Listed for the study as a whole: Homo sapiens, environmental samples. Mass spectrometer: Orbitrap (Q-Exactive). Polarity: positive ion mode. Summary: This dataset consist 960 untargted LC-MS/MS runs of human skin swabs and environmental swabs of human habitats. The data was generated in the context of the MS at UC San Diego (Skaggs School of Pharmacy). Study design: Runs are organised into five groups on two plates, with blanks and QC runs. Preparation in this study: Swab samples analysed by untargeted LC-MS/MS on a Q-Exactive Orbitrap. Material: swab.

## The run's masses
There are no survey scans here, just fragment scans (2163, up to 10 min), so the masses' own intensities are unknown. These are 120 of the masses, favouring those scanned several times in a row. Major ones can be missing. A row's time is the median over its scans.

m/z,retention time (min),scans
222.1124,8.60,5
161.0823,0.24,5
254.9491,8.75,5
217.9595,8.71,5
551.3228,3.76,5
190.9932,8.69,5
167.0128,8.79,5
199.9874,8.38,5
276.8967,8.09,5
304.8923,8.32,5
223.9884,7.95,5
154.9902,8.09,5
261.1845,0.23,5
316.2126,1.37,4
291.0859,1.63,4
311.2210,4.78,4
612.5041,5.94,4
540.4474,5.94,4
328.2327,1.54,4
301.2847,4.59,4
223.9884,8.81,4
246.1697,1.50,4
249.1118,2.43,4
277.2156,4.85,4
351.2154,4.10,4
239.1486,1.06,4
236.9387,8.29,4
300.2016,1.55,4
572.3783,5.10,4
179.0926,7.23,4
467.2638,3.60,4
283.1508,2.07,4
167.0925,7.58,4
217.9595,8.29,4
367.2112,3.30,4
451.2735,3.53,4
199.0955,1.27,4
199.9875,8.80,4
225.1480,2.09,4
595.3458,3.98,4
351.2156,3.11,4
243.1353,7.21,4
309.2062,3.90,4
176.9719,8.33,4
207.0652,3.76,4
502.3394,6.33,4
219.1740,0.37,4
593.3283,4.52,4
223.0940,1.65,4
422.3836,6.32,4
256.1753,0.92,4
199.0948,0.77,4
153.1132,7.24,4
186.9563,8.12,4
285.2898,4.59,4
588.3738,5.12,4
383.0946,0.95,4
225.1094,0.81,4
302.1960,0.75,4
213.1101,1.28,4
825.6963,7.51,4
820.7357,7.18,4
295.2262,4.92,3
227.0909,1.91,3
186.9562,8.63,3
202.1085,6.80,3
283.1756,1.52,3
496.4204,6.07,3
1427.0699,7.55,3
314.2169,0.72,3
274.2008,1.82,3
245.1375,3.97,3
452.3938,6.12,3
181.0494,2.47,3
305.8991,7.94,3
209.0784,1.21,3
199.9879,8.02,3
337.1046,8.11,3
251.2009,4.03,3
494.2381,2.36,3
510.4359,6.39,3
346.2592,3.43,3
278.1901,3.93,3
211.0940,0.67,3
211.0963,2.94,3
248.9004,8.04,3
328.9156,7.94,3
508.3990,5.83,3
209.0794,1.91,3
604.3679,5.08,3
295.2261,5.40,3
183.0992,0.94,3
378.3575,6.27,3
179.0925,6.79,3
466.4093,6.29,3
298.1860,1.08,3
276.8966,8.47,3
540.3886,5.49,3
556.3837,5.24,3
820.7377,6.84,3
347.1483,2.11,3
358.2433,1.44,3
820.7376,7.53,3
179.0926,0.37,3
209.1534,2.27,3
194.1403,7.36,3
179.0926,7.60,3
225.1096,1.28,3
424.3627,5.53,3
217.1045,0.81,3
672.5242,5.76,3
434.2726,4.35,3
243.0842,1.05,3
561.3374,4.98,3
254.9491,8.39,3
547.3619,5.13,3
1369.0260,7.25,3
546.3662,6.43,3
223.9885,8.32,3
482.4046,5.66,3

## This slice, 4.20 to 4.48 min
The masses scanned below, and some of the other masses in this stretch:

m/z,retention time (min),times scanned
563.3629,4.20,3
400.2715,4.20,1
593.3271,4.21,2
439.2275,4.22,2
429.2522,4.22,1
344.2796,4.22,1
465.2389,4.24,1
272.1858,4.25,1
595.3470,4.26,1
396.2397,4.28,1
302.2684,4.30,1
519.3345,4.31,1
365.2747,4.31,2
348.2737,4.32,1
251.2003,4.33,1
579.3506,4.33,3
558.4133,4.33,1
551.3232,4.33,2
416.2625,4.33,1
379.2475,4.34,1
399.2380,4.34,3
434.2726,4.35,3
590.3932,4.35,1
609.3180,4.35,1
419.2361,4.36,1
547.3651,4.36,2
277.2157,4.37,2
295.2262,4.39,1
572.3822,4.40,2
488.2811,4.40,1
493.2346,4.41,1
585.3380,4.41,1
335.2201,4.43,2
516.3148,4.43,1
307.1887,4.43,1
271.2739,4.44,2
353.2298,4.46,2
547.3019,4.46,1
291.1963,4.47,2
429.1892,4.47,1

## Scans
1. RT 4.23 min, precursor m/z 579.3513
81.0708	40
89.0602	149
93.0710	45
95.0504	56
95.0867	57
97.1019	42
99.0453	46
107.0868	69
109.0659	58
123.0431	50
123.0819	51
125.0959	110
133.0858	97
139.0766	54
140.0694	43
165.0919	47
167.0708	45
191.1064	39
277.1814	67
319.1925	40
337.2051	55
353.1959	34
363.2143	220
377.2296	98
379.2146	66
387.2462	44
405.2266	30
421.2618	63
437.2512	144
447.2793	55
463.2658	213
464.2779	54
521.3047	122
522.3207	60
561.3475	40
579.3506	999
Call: Best ion formula, uncertain: C32H51O9+. A better scan would help confirm this.

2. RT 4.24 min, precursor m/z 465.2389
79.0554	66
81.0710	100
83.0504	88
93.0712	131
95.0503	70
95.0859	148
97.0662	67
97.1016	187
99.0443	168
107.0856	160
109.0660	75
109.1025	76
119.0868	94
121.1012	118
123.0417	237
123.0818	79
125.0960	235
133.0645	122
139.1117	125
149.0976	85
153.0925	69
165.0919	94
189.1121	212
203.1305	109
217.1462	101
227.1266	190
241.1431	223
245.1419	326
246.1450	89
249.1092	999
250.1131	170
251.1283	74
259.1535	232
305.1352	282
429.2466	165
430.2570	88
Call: Small ions: 165.0919 C10H13O2+, 125.0960 C8H13O+, 121.1012 C9H13+, 107.0856 C8H11+, 99.0443 C5H7O2+, 97.1016 C7H13+, 95.0859 C7H11+.

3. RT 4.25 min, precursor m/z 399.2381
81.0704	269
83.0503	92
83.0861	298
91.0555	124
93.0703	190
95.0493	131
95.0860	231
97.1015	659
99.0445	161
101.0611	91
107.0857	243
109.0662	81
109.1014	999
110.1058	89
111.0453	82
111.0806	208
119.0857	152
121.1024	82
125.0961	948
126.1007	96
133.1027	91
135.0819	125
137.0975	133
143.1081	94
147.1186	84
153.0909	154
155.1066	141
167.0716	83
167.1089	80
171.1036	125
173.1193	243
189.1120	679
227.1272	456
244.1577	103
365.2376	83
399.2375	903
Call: Ion C21H35O7+, likely [M+H]+ of C21H34O7; structure open. (p = 0.72).
Peak formulas, by exact mass: 81.0704 C6H9+ | 83.0861 C6H11+ | 93.0703 C7H9+ | 95.0493 C6H7O+ | 95.0860 C7H11+ | 97.1015 C7H13+ | 99.0445 C5H7O2+ | 107.0857 C8H11+ | 109.1014 C8H13+ | 111.0806 C7H11O+ | 119.0857 C9H11+ | 125.0961 C8H13O+ | 153.0909 C9H13O2+ | 155.1066 C9H15O2+ | 189.1120 C9H17O4+ | 227.1272 C12H19O4+ | 399.2375 precursor

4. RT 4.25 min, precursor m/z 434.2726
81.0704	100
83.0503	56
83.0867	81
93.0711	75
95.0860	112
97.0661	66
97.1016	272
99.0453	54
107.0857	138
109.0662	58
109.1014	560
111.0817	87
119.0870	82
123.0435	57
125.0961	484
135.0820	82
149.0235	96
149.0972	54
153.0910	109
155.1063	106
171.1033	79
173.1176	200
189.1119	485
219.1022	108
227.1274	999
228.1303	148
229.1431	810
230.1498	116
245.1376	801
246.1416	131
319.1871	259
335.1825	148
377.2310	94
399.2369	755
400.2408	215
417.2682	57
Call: Ion C21H40NO8+, likely [M+NH4]+ of C21H36O8; structure open. (p = 0.98).
Peak formulas, by exact mass: 81.0704 C6H9+ | 95.0860 C7H11+ | 97.1016 C7H13+ | 107.0857 C8H11+ | 109.1014 C8H13+ | 123.0435 C7H7O2+ | 125.0961 C8H13O+ | 149.0235 C8H5O3+ | 149.0972 C10H13O+ | 153.0910 C9H13O2+ | 155.1063 C9H15O2+ | 173.1176 C9H17O3+ | 189.1119 C9H17O4+ | 219.1022 C13H15O3+ | 227.1274 C12H19O4+ | 229.1431 C12H21O4+ | 245.1376 C12H21O5+ | 399.2369 C21H35O7+ loss of H2O + NH3

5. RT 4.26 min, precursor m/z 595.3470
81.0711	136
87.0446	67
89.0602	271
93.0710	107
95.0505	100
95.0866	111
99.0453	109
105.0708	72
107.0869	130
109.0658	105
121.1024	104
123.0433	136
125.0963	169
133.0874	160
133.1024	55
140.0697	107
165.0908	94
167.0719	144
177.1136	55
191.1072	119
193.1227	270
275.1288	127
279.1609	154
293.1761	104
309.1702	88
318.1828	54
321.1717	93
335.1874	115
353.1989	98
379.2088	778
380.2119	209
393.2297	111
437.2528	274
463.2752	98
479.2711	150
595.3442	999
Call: Best ion formula, uncertain: C30H52NaO10+. A better scan would help confirm this. (p = 0.69).
Peak formulas, by exact mass: 87.0446 C4H7O2+ | 89.0602 C4H9O2+ | 93.0710 C7H9+ | 95.0866 C7H11+ | 105.0708 C8H9+ | 109.0658 C7H9O+ | 123.0433 C7H7O2+ | 125.0963 C8H13O+ | 133.1024 C10H13+ | 165.0908 C10H13O2+ | 191.1072 C12H15O2+ | 193.1227 C12H17O2+ | 275.1288 C16H19O4+ | 293.1761 C17H25O4+ | 309.1702 C17H25O5+ | 379.2088 C19H32NaO6+ | 595.3442 precursor

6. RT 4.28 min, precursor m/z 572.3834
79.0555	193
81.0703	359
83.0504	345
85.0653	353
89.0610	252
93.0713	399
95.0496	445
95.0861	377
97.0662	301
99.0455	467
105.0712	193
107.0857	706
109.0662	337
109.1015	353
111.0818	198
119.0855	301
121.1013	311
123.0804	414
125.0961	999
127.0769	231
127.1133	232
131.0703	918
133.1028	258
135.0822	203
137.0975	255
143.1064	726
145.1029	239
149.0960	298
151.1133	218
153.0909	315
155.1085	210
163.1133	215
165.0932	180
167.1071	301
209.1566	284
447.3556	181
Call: Small ions: 131.0703 C6H11O3+, 125.0961 C8H13O+, 123.0804 C8H11O+, 121.1013 C9H13+, 119.0855 C9H11+, 109.1015 C8H13+, 107.0857 C8H11+, 95.0861 C7H11+, 95.0496 C6H7O+, 85.0653 C5H9O+, 81.0703 C6H9+.

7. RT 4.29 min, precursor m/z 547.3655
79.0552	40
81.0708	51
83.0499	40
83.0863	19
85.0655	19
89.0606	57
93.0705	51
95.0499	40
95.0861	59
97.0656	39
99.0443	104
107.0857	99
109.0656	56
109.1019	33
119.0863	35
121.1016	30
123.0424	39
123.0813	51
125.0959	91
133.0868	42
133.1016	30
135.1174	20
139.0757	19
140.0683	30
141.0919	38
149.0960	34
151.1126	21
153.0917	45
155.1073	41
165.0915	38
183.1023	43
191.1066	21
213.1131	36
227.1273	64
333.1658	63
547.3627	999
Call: Small ions: 155.1073 C9H15O2+, 153.0917 C9H13O2+, 151.1126 C10H15O+, 141.0919 C8H13O2+, 135.1174 C10H15+, 133.1016 C10H13+, 133.0868 C6H13O3+, 123.0813 C8H11O+, 121.1016 C9H13+, 119.0863 C9H11+, 109.1019 C8H13+, 109.0656 C7H9O+, 107.0857 C8H11+, 99.0443 C5H7O2+, 97.0656 C6H9O+, 95.0861 C7H11+, 95.0499 C6H7O+, 93.0705 C7H9+, 89.0606 C4H9O2+, 85.0655 C5H9O+, 83.0863 C6H11+, 83.0499 C5H7O+.

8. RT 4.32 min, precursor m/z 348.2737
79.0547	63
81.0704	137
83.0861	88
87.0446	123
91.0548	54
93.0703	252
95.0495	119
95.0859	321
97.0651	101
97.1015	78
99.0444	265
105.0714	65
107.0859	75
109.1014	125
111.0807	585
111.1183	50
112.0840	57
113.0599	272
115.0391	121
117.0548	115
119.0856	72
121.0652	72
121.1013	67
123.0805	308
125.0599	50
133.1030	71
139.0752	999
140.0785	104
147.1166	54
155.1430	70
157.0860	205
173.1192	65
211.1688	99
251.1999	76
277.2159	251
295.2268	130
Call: Ion C18H38NO5+, likely [M+NH4]+ of C18H34O5; structure open. (p = 0.80).
Peak formulas, by exact mass: 79.0547 C6H7+ | 81.0704 C6H9+ | 83.0861 C6H11+ | 87.0446 C4H7O2+ | 91.0548 C7H7+ | 93.0703 C7H9+ | 95.0495 C6H7O+ | 95.0859 C7H11+ | 97.0651 C6H9O+ | 97.1015 C7H13+ | 99.0444 C5H7O2+ | 107.0859 C8H11+ | 109.1014 C8H13+ | 111.0807 C7H11O+ | 113.0599 C6H9O2+ | 115.0391 C5H7O3+ | 117.0548 C5H9O3+ | 119.0856 C9H11+ | 121.0652 C8H9O+ | 121.1013 C9H13+ | 123.0805 C8H11O+ | 125.0599 C7H9O2+ | 139.0752 C8H11O2+ | 147.1166 C11H15+ | 155.1430 C10H19O+ | 157.0860 C8H13O3+ | 251.1999 C16H27O2+ | 277.2159 C18H29O2+ | 295.2268 C18H31O3+ loss of 2 H2O + NH3

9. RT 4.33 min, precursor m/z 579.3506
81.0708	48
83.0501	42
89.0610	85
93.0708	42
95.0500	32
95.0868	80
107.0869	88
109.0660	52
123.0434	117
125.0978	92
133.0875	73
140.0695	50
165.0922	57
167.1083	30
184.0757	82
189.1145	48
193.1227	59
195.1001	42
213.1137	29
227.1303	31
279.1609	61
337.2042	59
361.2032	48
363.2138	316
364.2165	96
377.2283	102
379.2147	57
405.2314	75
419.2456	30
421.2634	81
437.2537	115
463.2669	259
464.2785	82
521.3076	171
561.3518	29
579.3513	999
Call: Best ion formula, uncertain: C32H51O9+. A better scan would help confirm this.

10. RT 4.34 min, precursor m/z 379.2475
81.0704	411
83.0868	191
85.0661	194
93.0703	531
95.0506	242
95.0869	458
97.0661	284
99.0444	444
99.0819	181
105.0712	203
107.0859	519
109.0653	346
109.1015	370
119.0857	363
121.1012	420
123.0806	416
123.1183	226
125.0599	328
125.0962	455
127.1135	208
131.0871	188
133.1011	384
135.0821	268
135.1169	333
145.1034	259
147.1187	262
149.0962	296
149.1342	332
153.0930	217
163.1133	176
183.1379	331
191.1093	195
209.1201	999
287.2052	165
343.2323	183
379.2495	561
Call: Ion C22H35O5+, likely [M+H]+ of C22H34O5; structure open. (p = 0.83).
Peak formulas, by exact mass: 81.0704 C6H9+ | 93.0703 C7H9+ | 99.0444 C5H7O2+ | 107.0859 C8H11+ | 109.0653 C7H9O+ | 109.1015 C8H13+ | 119.0857 C9H11+ | 121.1012 C9H13+ | 123.0806 C8H11O+ | 125.0599 C7H9O2+ | 125.0962 C8H13O+ | 133.1011 C10H13+ | 135.1169 C10H15+ | 149.0962 C10H13O+ | 183.1379 C11H19O2+ | 379.2495 precursor

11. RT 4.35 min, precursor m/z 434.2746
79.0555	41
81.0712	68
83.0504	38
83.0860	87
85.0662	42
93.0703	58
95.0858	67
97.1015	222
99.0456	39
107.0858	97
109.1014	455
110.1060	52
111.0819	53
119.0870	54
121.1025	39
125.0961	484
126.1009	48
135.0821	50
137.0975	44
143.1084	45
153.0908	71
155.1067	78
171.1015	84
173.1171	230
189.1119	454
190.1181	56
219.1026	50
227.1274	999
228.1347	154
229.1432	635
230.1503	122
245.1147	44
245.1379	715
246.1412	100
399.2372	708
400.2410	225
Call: Ion C21H40NO8+, likely [M+NH4]+ of C21H36O8; structure open. (p = 0.99).
Peak formulas, by exact mass: 83.0860 C6H11+ | 93.0703 C7H9+ | 95.0858 C7H11+ | 97.1015 C7H13+ | 107.0858 C8H11+ | 109.1014 C8H13+ | 125.0961 C8H13O+ | 153.0908 C9H13O2+ | 155.1067 C9H15O2+ | 171.1015 C9H15O3+ | 173.1171 C9H17O3+ | 189.1119 C9H17O4+ | 219.1026 C13H15O3+ | 227.1274 C12H19O4+ | 229.1432 C12H21O4+ | 245.1379 C12H21O5+ | 399.2372 C21H35O7+ loss of H2O + NH3

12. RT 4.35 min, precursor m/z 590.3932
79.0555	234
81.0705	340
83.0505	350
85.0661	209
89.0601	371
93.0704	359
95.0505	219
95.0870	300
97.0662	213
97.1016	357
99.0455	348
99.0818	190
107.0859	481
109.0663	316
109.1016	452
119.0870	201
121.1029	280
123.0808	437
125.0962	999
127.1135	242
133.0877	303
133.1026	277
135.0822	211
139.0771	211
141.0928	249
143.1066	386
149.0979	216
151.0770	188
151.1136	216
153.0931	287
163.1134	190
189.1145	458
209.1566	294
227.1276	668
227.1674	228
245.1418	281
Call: Small ions: 125.0962 C8H13O+, 123.0808 C8H11O+, 109.1016 C8H13+, 107.0859 C8H11+, 97.1016 C7H13+, 93.0704 C7H9+, 89.0601 C4H9O2+, 81.0705 C6H9+.

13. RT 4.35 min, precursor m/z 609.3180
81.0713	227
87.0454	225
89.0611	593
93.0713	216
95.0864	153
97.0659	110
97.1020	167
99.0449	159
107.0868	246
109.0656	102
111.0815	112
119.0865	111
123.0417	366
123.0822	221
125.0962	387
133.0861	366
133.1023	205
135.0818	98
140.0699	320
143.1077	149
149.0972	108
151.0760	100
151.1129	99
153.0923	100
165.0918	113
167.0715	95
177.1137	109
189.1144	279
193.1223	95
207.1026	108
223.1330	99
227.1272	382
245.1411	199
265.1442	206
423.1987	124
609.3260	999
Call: Small ions: 165.0918 C10H13O2+, 151.0760 C9H11O2+, 133.0861 C6H13O3+, 125.0962 C8H13O+, 109.0656 C7H9O+, 99.0449 C5H7O2+, 97.1020 C7H13+.

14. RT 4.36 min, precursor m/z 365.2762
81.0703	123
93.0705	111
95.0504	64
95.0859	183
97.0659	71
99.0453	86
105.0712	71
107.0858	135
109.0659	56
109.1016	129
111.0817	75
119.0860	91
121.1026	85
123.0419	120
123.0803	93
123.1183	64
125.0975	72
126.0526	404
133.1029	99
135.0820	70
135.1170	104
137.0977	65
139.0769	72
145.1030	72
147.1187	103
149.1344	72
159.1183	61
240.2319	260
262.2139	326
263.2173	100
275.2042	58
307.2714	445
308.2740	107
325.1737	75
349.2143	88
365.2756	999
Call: Small ions: 135.1170 C10H15+, 119.0860 C9H11+, 109.1016 C8H13+, 107.0858 C8H11+, 95.0859 C7H11+, 93.0705 C7H9+, 81.0703 C6H9+.

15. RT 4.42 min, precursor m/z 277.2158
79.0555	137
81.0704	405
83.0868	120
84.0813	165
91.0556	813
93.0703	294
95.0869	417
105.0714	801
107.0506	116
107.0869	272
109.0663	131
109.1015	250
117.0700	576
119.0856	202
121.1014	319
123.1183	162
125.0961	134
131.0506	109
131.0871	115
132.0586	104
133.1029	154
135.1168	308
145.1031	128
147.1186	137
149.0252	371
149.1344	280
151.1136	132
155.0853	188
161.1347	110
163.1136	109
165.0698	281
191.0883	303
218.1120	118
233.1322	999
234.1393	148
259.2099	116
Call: Small ions: 135.1168 C10H15+, 125.0961 C8H13O+, 121.1014 C9H13+, 119.0856 C9H11+, 117.0700 C9H9+, 109.1015 C8H13+, 93.0703 C7H9+, 84.0813 C5H10N+, 81.0704 C6H9+.

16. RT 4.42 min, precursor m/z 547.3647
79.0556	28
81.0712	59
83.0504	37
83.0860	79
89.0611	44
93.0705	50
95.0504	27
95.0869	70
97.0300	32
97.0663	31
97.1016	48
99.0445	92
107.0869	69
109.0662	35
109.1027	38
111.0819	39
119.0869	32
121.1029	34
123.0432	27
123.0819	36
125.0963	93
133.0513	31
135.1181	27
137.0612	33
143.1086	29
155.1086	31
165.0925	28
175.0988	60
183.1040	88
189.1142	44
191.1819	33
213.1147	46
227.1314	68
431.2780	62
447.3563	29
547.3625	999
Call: Small ions: 133.0513 C6H5N4+, 125.0963 C8H13O+, 99.0445 C5H7O2+, 97.1016 C7H13+, 93.0705 C7H9+, 83.0860 C6H11+.

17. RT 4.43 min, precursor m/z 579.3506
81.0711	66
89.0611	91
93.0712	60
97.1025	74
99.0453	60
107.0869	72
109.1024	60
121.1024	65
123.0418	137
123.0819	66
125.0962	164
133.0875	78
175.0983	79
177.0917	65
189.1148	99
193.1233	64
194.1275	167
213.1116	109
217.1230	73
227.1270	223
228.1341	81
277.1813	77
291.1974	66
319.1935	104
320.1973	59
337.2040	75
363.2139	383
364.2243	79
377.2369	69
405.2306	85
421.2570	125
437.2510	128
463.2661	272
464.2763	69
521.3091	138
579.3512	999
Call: Best ion formula, uncertain: C32H51O9+. A better scan would help confirm this.

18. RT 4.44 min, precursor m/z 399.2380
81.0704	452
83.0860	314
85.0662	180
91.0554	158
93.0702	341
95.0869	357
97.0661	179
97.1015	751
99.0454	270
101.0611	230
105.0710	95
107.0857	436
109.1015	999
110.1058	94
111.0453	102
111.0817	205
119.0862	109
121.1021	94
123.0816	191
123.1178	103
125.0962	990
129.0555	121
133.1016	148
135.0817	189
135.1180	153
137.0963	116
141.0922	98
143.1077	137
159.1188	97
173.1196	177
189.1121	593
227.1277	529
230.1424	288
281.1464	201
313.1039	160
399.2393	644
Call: Ion C21H35O7+, likely [M+H]+ of C21H34O7; structure open. (p = 0.70).
Peak formulas, by exact mass: 81.0704 C6H9+ | 83.0860 C6H11+ | 93.0702 C7H9+ | 97.1015 C7H13+ | 107.0857 C8H11+ | 109.1015 C8H13+ | 119.0862 C9H11+ | 121.1021 C9H13+ | 123.0816 C8H11O+ | 123.1178 C9H15+ | 125.0962 C8H13O+ | 129.0555 C6H9O3+ | 133.1016 C10H13+ | 135.1180 C10H15+ | 137.0963 C9H13O+ | 143.1077 C8H15O2+ | 189.1121 C9H17O4+ | 227.1277 C12H19O4+ | 399.2393 precursor

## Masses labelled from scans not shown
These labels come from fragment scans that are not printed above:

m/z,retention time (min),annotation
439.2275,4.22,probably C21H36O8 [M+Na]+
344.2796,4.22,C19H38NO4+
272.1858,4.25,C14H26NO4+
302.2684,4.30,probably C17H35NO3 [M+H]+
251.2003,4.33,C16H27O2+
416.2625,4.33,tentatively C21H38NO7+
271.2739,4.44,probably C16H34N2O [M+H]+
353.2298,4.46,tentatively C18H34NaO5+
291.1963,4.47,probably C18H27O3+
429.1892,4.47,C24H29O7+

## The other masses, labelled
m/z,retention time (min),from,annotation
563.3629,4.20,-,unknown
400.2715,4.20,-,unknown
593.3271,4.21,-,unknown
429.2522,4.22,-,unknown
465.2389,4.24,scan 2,unknown
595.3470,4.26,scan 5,tentatively C30H52NaO10+
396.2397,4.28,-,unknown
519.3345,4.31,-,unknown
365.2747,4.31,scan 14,unknown
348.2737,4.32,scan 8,probably C18H34O5 [M+NH4]+
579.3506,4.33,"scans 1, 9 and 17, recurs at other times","tentatively C32H51O9+ (perhaps background, or a peak's tail)"
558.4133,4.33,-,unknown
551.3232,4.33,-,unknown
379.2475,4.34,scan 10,probably C22H34O5 [M+H]+
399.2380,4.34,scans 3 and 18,probably C21H34O7 [M+H]+
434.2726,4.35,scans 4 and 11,probably C21H36O8 [M+NH4]+
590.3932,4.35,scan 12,unknown
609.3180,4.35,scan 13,unknown
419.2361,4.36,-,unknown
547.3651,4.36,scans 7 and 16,unknown
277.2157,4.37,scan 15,unknown
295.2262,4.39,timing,probably [M+H-2H2O]+ of the molecule that gives 348.2737 (C18H34O5)
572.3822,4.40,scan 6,unknown
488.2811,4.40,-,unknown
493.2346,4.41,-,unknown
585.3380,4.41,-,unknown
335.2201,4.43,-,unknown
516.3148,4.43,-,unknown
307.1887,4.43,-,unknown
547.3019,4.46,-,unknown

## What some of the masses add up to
- At 4.32 min, 2 masses probably come from one molecule, C18H34O5: 348.2737 [M+NH4]+ and 295.2262 [M+H-2H2O]+.